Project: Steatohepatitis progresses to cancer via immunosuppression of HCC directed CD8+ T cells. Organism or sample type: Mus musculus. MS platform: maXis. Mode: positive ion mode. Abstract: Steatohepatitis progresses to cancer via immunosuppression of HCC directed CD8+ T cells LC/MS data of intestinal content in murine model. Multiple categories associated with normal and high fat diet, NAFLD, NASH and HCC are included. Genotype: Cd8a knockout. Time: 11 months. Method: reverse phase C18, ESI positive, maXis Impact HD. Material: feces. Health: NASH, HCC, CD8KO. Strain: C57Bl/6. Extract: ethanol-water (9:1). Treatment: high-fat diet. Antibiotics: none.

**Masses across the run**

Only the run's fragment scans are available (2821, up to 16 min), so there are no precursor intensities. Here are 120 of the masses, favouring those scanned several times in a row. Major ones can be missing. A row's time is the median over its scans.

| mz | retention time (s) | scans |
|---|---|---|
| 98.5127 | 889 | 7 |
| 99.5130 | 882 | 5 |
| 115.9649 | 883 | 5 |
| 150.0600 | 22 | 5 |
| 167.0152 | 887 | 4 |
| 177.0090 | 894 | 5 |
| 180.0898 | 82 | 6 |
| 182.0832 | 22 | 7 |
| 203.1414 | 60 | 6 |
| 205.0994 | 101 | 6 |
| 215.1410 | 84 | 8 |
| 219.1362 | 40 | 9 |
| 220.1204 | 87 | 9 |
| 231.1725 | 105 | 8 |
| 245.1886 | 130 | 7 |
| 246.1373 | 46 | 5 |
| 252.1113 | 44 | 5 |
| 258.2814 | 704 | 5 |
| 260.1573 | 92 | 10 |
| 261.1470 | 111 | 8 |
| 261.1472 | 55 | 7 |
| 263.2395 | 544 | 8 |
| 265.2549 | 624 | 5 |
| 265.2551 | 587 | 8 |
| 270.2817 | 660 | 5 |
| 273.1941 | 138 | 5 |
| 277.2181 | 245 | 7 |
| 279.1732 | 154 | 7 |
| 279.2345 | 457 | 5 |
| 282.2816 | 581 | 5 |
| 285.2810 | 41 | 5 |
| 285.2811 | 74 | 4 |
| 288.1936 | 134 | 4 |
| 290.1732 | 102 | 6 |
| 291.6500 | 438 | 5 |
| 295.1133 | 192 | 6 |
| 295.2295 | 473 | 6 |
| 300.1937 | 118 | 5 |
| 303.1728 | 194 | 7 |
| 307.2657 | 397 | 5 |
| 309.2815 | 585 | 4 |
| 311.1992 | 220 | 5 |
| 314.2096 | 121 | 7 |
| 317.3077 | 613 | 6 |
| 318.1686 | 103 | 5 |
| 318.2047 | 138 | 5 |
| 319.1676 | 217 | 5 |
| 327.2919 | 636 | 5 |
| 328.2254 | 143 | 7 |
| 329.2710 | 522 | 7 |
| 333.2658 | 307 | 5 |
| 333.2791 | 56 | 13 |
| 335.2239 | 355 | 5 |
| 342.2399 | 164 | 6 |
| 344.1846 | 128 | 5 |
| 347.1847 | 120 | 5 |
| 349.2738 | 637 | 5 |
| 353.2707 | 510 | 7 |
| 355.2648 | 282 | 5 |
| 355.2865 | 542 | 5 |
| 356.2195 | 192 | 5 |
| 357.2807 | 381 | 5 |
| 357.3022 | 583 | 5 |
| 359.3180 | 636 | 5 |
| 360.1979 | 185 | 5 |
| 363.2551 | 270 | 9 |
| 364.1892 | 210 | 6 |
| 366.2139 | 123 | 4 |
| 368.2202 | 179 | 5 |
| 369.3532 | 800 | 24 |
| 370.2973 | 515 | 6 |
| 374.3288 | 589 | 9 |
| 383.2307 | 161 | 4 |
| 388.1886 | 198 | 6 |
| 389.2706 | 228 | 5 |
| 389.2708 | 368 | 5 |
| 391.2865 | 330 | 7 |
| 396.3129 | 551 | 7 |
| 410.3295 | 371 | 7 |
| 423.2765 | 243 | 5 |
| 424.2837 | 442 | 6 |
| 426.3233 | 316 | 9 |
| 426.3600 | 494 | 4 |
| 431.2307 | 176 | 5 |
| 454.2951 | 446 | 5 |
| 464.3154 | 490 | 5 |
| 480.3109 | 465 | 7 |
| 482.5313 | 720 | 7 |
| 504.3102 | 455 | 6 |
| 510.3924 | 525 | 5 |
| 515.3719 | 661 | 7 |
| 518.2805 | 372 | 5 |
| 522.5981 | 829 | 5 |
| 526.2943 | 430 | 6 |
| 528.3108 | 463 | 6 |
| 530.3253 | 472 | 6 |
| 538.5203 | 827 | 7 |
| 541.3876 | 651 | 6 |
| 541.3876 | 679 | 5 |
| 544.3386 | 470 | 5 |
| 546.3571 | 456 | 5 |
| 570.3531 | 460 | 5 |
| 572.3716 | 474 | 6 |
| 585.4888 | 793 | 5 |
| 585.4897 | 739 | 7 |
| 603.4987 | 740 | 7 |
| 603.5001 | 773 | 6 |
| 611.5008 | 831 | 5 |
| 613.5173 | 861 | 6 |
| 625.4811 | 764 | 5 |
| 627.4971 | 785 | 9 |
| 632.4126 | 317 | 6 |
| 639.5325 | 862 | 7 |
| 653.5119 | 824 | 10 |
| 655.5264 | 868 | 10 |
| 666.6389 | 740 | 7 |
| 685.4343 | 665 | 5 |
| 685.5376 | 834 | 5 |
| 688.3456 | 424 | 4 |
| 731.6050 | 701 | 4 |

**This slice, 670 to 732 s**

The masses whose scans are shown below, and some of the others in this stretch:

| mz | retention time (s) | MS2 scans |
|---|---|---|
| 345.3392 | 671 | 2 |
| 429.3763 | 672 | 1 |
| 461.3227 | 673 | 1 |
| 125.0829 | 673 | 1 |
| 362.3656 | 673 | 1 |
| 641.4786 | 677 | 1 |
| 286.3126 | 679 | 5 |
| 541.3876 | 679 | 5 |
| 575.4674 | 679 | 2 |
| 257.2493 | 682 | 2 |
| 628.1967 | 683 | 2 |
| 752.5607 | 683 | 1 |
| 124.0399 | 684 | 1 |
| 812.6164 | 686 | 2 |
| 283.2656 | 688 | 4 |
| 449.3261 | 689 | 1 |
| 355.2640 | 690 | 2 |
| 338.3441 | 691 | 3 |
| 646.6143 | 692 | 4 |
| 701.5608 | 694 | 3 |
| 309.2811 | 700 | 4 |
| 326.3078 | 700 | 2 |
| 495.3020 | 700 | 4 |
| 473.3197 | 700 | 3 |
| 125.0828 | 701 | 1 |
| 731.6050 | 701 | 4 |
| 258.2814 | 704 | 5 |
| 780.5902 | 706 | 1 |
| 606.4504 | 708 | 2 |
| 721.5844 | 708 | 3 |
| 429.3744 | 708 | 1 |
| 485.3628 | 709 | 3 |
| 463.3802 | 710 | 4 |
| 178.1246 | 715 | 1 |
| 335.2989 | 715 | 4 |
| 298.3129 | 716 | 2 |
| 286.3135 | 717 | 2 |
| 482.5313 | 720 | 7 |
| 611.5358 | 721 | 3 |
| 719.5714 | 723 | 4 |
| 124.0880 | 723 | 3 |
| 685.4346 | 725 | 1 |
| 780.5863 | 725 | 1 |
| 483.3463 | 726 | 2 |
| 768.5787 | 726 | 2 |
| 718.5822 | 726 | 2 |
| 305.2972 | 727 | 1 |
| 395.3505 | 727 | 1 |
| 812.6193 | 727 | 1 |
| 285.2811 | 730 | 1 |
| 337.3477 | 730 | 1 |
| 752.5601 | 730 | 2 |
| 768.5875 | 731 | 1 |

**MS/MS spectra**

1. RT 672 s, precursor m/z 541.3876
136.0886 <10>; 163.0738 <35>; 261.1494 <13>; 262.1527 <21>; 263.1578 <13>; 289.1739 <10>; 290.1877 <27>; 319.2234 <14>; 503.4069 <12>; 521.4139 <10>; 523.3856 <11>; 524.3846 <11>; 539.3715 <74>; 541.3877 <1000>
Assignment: Tentative composition C34H53O5+. This scan alone may not settle the call.

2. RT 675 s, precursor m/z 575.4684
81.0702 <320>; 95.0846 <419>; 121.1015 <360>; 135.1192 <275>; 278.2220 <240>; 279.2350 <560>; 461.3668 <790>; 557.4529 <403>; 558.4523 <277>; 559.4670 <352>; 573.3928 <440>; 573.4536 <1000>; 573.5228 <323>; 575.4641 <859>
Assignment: Tentative composition C36H63O5+. This scan alone may not settle the call. (p = 0.68).
Fragment ions:
81.0702: C6H9+
95.0846: C7H11+
121.1015: C9H13+
135.1192: C10H15+
279.2350: C18H31O2+
461.3668: C29H49O4+
557.4529: C36H61O4+ loss of H2O
575.4641: C36H63O5+ (precursor)

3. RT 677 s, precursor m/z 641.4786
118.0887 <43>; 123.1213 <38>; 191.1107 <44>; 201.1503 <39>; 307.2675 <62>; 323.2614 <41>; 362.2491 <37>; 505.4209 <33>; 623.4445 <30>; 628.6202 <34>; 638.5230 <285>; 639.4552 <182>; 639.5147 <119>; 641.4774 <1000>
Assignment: Tentative composition C40H65O6+. This scan alone may not settle the call.

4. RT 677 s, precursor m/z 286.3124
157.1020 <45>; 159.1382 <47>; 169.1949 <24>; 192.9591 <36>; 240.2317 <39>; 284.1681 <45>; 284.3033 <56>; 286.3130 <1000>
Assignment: Tentative composition C18H40NO+. This scan alone may not settle the call.

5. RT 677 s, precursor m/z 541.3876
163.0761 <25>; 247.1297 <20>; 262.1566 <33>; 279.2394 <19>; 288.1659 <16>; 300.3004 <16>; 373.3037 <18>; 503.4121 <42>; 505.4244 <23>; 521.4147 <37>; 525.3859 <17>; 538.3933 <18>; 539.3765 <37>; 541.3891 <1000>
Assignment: Tentative composition C34H53O5+. This scan alone may not settle the call.

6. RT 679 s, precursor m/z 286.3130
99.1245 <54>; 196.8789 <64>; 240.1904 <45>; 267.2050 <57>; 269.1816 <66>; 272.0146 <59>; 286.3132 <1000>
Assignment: Tentative composition C18H40NO+. This scan alone may not settle the call.

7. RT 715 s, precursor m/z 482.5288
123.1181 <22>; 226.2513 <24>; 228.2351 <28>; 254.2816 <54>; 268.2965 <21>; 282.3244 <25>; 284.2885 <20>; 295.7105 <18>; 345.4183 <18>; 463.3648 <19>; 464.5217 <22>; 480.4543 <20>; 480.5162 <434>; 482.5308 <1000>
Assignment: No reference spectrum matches. Ranked ion formulas (unconfirmed): C32H68NO+, score 0.57. The first would be C32H67NO as [M+H]+. Assuming C32H68NO+: assigned ions: 464.5217 C32H66N+, 228.2351 C14H30NO+, 123.1181 C9H15+.

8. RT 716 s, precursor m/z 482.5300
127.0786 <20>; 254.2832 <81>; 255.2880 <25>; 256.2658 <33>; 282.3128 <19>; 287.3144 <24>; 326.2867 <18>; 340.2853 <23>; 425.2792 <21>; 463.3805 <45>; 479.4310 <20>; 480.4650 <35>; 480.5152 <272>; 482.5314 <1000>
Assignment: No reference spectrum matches. Ranked ion formulas (unconfirmed): C32H68NO+, score 0.14.

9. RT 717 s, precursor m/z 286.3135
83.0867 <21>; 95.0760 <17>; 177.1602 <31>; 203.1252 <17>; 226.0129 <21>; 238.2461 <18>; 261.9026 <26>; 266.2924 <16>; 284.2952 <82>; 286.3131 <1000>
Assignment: Ion formula C18H40NO+; adduct and structure open. This scan alone may not settle the call.

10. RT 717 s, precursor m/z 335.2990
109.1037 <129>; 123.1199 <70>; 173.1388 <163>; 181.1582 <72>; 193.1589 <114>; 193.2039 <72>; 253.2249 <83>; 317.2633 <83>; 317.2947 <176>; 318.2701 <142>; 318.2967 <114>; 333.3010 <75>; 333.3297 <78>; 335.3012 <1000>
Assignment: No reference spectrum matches. No confident formula. Mass differences fit NH3 to 318.2701. Small ions: 109.1037 C8H13+.

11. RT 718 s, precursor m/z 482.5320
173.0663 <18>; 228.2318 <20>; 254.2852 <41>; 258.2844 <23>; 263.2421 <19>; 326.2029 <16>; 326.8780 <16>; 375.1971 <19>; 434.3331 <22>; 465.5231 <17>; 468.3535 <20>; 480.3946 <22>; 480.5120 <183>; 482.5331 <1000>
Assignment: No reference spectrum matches. Ranked ion formulas (unconfirmed): C32H68NO+, score 0.23.

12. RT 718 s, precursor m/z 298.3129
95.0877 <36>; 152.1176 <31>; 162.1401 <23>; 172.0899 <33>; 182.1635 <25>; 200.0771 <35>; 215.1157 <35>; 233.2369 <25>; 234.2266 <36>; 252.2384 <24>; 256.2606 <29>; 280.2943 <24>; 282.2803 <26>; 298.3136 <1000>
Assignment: Tentative composition C19H40NO+. This scan alone may not settle the call.

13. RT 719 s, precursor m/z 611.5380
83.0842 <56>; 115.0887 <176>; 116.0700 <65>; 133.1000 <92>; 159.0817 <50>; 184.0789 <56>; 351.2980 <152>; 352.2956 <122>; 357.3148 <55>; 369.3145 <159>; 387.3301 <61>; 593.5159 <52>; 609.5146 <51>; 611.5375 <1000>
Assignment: [M+H]+ of C36H70N2O5; a weak lead is NAOrn 15:0/16:0, CCCCCCCCCCCCCCC(=O)OC(CCCCCCCC)CCCCCCC(=O)NC(CCCN)C(=O)O or something close to it. (p = 0.58).
Fragment ions:
83.0842: C6H11+
115.0887: C5H11N2O+
116.0700: C5H10NO2+
133.1000: C10H13+
159.0817: C11H11O+
184.0789: C12H10NO+
357.3148: C20H41N2O3+
369.3145: C21H41N2O3+
611.5375: C36H71N2O5+ (precursor)
Possible structures for C36H70N2O5 [M+H]+ (probability):
5-amino-2-(9-decanoyloxyhenicosanoylamino)pentanoic acid, CCCCCCCCCCCCC(CCCCCCCC(=O)NC(CCCN)C(=O)O)OC(=O)CCCCCCCCC 0.05
NAOrn 15:0/16:0, CCCCCCCCCCCCCCC(=O)OC(CCCCCCCC)CCCCCCC(=O)NC(CCCN)C(=O)O 0.05
5-amino-2-(7-octadecanoyloxytridecanoylamino)pentanoic acid, CCCCCCCCCCCCCCCCCC(=O)OC(CCCCCC)CCCCCC(=O)NC(CCCN)C(=O)O 0.04
CCCCCCCCCCCCCCCCC(=O)OC(CCCCCC)CCCCCCC(=O)NC(CCCN)C(=O)O 0.03
something else 0.83

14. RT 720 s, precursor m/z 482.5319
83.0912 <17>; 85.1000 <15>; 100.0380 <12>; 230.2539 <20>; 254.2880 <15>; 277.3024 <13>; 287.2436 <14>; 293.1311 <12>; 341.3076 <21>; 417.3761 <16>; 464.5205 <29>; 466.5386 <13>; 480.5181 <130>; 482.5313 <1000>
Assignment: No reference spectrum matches. Ranked ion formulas (unconfirmed): C32H68NO+, score 0.79. The first would be C32H67NO as [M+H]+. Assuming C32H68NO+: fragments: 464.5205 C32H66N+, 254.2880 C17H36N+, 85.1000 C6H13+. Mass differences fit H2O to 464.5205.

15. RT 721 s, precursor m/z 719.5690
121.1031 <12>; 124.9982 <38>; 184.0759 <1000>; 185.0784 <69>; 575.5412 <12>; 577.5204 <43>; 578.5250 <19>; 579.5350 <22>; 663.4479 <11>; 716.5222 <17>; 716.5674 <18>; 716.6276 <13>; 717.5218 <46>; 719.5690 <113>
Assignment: C39H80N2O7P+; most likely C39H79N2O7P as [M+H]+. No structure assigned. (p = 0.90)

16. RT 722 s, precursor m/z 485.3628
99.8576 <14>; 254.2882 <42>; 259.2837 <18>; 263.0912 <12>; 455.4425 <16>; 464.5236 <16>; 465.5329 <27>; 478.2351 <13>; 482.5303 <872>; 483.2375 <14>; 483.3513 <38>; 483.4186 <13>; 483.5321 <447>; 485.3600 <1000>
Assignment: Tentative composition C29H50NaO4+. Another ion of the same compound would help confirm this. Some main peaks are unassigned, so the spectrum may be mixed.

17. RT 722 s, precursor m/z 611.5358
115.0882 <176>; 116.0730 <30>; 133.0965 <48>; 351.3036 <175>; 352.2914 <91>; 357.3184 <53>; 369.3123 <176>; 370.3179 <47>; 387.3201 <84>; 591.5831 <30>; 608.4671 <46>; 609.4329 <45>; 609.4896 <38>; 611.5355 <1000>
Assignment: [M+H]+ of C36H70N2O5; probably NAOrn 15:0/16:0, CCCCCCCCCCCCCCC(=O)OC(CCCCCCCC)CCCCCCC(=O)NC(CCCN)C(=O)O or a near isomer. (p = 0.75). Likely class: Carboxylic acids and derivatives.
Fragment ions:
115.0882: C5H11N2O+
116.0730: C5H10NO2+
133.0965: C5H13N2O2+
351.3036: C21H39N2O2+
369.3123: C21H41N2O3+
387.3201: C21H43N2O4+
611.5355: C36H71N2O5+ (precursor)

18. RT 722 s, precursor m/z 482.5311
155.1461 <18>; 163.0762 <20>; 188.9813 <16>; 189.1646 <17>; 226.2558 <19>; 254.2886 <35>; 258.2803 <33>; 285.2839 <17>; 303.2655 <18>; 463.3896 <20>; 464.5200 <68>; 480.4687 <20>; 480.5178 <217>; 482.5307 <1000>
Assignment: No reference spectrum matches. Ranked ion formulas (unconfirmed): C32H68NO+, score 0.81. The first would be C32H67NO as [M+H]+. Assuming C32H68NO+: fragments: 464.5200 C32H66N+, 258.2803 C16H36NO+, 254.2886 C17H36N+, 226.2558 C15H32N+. Mass differences fit H2O to 464.5200.

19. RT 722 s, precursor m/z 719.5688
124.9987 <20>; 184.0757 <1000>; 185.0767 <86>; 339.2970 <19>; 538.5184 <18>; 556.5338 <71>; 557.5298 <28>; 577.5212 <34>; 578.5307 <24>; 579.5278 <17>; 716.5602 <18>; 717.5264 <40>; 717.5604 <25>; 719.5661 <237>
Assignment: C39H80N2O7P+; most likely C39H79N2O7P as [M+H]+. No structure assigned. (p = 0.89).
Fragment ions:
556.5338: C34H70NO4+
719.5661: C39H80N2O7P+ (precursor)

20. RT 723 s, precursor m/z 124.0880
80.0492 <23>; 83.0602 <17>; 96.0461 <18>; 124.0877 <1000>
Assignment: Tentative composition C6H10N3+. (p = 0.84).
Fragment ions:
80.0492: C5H6N+ loss of CH4N2
83.0602: C4H7N2+ loss of C2H3N
124.0877: C6H10N3+ (precursor)

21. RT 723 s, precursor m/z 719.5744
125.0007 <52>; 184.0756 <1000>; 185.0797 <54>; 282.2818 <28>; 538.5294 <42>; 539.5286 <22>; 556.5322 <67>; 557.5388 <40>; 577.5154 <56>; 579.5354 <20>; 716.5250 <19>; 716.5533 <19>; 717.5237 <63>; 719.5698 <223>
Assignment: C39H80N2O7P+; most likely C39H79N2O7P as [M+H]+. No structure assigned. (p = 0.88).
Fragment ions:
556.5322: C34H70NO4+
719.5698: C39H80N2O7P+ (precursor)

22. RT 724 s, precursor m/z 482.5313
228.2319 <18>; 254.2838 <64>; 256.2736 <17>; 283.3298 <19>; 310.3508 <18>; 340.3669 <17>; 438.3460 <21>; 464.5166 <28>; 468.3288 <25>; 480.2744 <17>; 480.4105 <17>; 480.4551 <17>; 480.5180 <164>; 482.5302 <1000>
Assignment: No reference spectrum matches. Ranked ion formulas (unconfirmed): C32H68NO+, score 0.28.

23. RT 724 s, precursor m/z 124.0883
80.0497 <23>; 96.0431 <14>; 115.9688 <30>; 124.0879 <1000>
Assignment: Ion formula C6H10N3+; adduct and structure open. This scan alone may not settle the call.

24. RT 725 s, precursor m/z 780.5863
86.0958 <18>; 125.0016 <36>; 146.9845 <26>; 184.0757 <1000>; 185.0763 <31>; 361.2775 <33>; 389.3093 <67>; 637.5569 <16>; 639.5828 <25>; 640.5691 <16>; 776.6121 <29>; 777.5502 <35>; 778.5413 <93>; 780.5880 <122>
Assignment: Tentative composition C45H83NO7P+. This scan alone may not settle the call. (p = 0.52).
Fragment ions:
389.3093: C25H41O3+
780.5880: C45H83NO7P+ (precursor)

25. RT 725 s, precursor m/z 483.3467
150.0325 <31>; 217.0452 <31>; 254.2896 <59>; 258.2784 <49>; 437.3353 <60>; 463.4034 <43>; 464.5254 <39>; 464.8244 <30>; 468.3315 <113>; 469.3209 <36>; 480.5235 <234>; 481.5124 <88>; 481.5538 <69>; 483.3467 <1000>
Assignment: Tentative composition C31H47O4+. This scan alone may not settle the call.

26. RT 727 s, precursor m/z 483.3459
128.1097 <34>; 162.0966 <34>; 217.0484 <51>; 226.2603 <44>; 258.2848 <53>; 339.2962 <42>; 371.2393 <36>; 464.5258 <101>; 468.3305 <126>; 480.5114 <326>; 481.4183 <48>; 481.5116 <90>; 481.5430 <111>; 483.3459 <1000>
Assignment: Tentative composition C31H47O4+. This scan alone may not settle the call.

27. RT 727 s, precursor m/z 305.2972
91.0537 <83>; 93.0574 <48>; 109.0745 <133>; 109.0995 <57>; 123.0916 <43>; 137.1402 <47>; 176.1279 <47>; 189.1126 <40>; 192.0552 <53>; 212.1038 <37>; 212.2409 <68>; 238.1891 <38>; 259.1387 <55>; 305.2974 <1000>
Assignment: Tentative composition C20H37N2+. This scan alone may not settle the call.

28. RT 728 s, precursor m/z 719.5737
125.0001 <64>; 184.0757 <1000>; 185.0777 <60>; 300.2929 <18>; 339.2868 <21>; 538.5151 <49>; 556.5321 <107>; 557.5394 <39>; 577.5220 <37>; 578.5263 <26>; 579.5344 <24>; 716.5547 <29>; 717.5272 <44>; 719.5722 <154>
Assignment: C39H80N2O7P+; most likely C39H79N2O7P as [M+H]+. No structure assigned. (p = 0.88).
Fragment ions:
556.5321: C34H70NO4+
719.5722: C39H80N2O7P+ (precursor)

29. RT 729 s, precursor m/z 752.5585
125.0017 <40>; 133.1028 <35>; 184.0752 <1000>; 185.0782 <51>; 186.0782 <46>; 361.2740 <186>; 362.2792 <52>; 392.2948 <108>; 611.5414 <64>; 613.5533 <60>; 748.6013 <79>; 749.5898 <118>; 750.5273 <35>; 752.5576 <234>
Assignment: Tentative composition C43H79NO7P+. This scan alone may not settle the call. (p = 0.63).
Fragment ions:
125.0017: C2H6O4P+
361.2740: C23H37O3+
611.5414: C41H71O3+
752.5576: C43H79NO7P+ (precursor)

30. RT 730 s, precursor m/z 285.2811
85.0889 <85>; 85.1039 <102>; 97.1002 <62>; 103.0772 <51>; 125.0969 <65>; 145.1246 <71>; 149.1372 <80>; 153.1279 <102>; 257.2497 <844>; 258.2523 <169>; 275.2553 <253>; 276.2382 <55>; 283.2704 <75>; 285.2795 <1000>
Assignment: [M+H]+ of C18H36O2; a weak lead is ethyl hexadecanoate, CCCCCCCCCCCCCCCC(=O)OCC or something close to it. (p = 0.58). Likely class: Fatty Acyls.
Fragment ions:
97.1002: C7H13+
103.0772: C5H11O2+
125.0969: C8H13O+
145.1246: C8H17O2+
153.1279: C10H17O+
257.2497: C16H33O2+ loss of C2H4
285.2795: C18H37O2+ (precursor)

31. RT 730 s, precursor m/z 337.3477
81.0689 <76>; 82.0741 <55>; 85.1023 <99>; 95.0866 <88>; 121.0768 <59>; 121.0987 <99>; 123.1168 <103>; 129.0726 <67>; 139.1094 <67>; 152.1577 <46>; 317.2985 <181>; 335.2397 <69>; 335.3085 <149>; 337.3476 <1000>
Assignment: Tentative composition C23H45O+. Another ion of the same compound would help confirm this.

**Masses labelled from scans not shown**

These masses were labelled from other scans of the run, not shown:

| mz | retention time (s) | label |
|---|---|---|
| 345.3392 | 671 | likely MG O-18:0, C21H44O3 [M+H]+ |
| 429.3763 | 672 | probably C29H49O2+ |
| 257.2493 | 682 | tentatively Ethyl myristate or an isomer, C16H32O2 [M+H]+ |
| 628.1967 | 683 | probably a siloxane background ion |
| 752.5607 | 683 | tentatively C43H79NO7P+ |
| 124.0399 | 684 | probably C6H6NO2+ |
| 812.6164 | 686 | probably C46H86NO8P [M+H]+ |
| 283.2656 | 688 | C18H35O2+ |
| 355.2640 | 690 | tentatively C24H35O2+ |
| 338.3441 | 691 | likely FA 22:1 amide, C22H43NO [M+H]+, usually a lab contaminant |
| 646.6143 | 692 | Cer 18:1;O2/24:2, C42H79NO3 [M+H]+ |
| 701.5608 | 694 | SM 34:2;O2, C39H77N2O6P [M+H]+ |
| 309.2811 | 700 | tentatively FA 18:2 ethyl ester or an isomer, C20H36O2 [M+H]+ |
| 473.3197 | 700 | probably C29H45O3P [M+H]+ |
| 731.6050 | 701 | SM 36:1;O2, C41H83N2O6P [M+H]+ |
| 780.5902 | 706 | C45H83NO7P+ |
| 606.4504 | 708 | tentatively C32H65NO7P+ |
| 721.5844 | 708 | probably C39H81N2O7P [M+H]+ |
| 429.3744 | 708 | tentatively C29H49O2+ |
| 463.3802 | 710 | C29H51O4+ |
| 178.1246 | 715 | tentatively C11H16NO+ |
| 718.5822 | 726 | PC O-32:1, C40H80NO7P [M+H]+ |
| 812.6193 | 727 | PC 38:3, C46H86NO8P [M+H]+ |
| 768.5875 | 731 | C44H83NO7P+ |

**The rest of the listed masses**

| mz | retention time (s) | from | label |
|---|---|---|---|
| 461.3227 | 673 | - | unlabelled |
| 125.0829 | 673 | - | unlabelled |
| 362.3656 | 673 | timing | probably [M+NH4]+ of the molecule that gives 345.3392 (likely MG O-18:0) |
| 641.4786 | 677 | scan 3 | tentatively C40H65O6+ |
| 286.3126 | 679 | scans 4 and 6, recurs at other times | tentatively C18H40NO+ (perhaps background, or a peak's tail) |
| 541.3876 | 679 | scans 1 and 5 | tentatively C34H53O5+ |
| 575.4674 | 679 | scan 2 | tentatively C36H63O5+ |
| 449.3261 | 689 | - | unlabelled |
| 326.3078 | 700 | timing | probably [M+NH4]+ of the molecule that gives 309.2811 (tentatively FA 18:2 ethyl ester or an isomer) |
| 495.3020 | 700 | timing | probably [M+Na]+ of the molecule that gives 473.3197 (C29H45O3P) |
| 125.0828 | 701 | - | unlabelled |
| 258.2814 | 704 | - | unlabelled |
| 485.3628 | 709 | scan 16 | tentatively C29H50NaO4+ (the spectrum may be mixed) |
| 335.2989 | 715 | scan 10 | unlabelled |
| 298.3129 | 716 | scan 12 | tentatively C19H40NO+ |
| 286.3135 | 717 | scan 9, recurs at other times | probably C18H40NO+ (perhaps background, or a peak's tail) |
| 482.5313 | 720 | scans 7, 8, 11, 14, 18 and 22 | unlabelled |
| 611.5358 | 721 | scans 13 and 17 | likely NAOrn 15:0/16:0 or an isomer, C36H70N2O5 [M+H]+ |
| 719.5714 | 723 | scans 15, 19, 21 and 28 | probably C39H79N2O7P [M+H]+ |
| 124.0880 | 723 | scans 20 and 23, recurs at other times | tentatively C6H10N3+ (perhaps background, or a peak's tail) |
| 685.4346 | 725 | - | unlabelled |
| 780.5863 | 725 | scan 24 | tentatively C45H83NO7P+ |
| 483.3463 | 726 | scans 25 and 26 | tentatively C31H47O4+ |
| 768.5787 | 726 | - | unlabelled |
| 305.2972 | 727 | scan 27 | tentatively C20H37N2+ |
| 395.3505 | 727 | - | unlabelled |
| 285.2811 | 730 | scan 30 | tentatively ethyl hexadecanoate or an isomer, C18H36O2 [M+H]+ |
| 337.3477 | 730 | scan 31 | tentatively C23H45O+ |
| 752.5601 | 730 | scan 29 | tentatively C43H79NO7P+ |

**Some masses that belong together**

- At 671 s, 2 masses probably come from one molecule, likely MG O-18:0 (C21H44O3): 345.3392 [M+H]+ and 362.3656 [M+NH4]+.
- At 700 s, 2 masses probably come from one molecule, tentatively FA 18:2 ethyl ester or an isomer (C20H36O2): 309.2811 [M+H]+ and 326.3078 [M+NH4]+.
- At 700 s, 2 masses probably come from one molecule, C29H45O3P: 473.3197 [M+H]+ and 495.3020 [M+Na]+.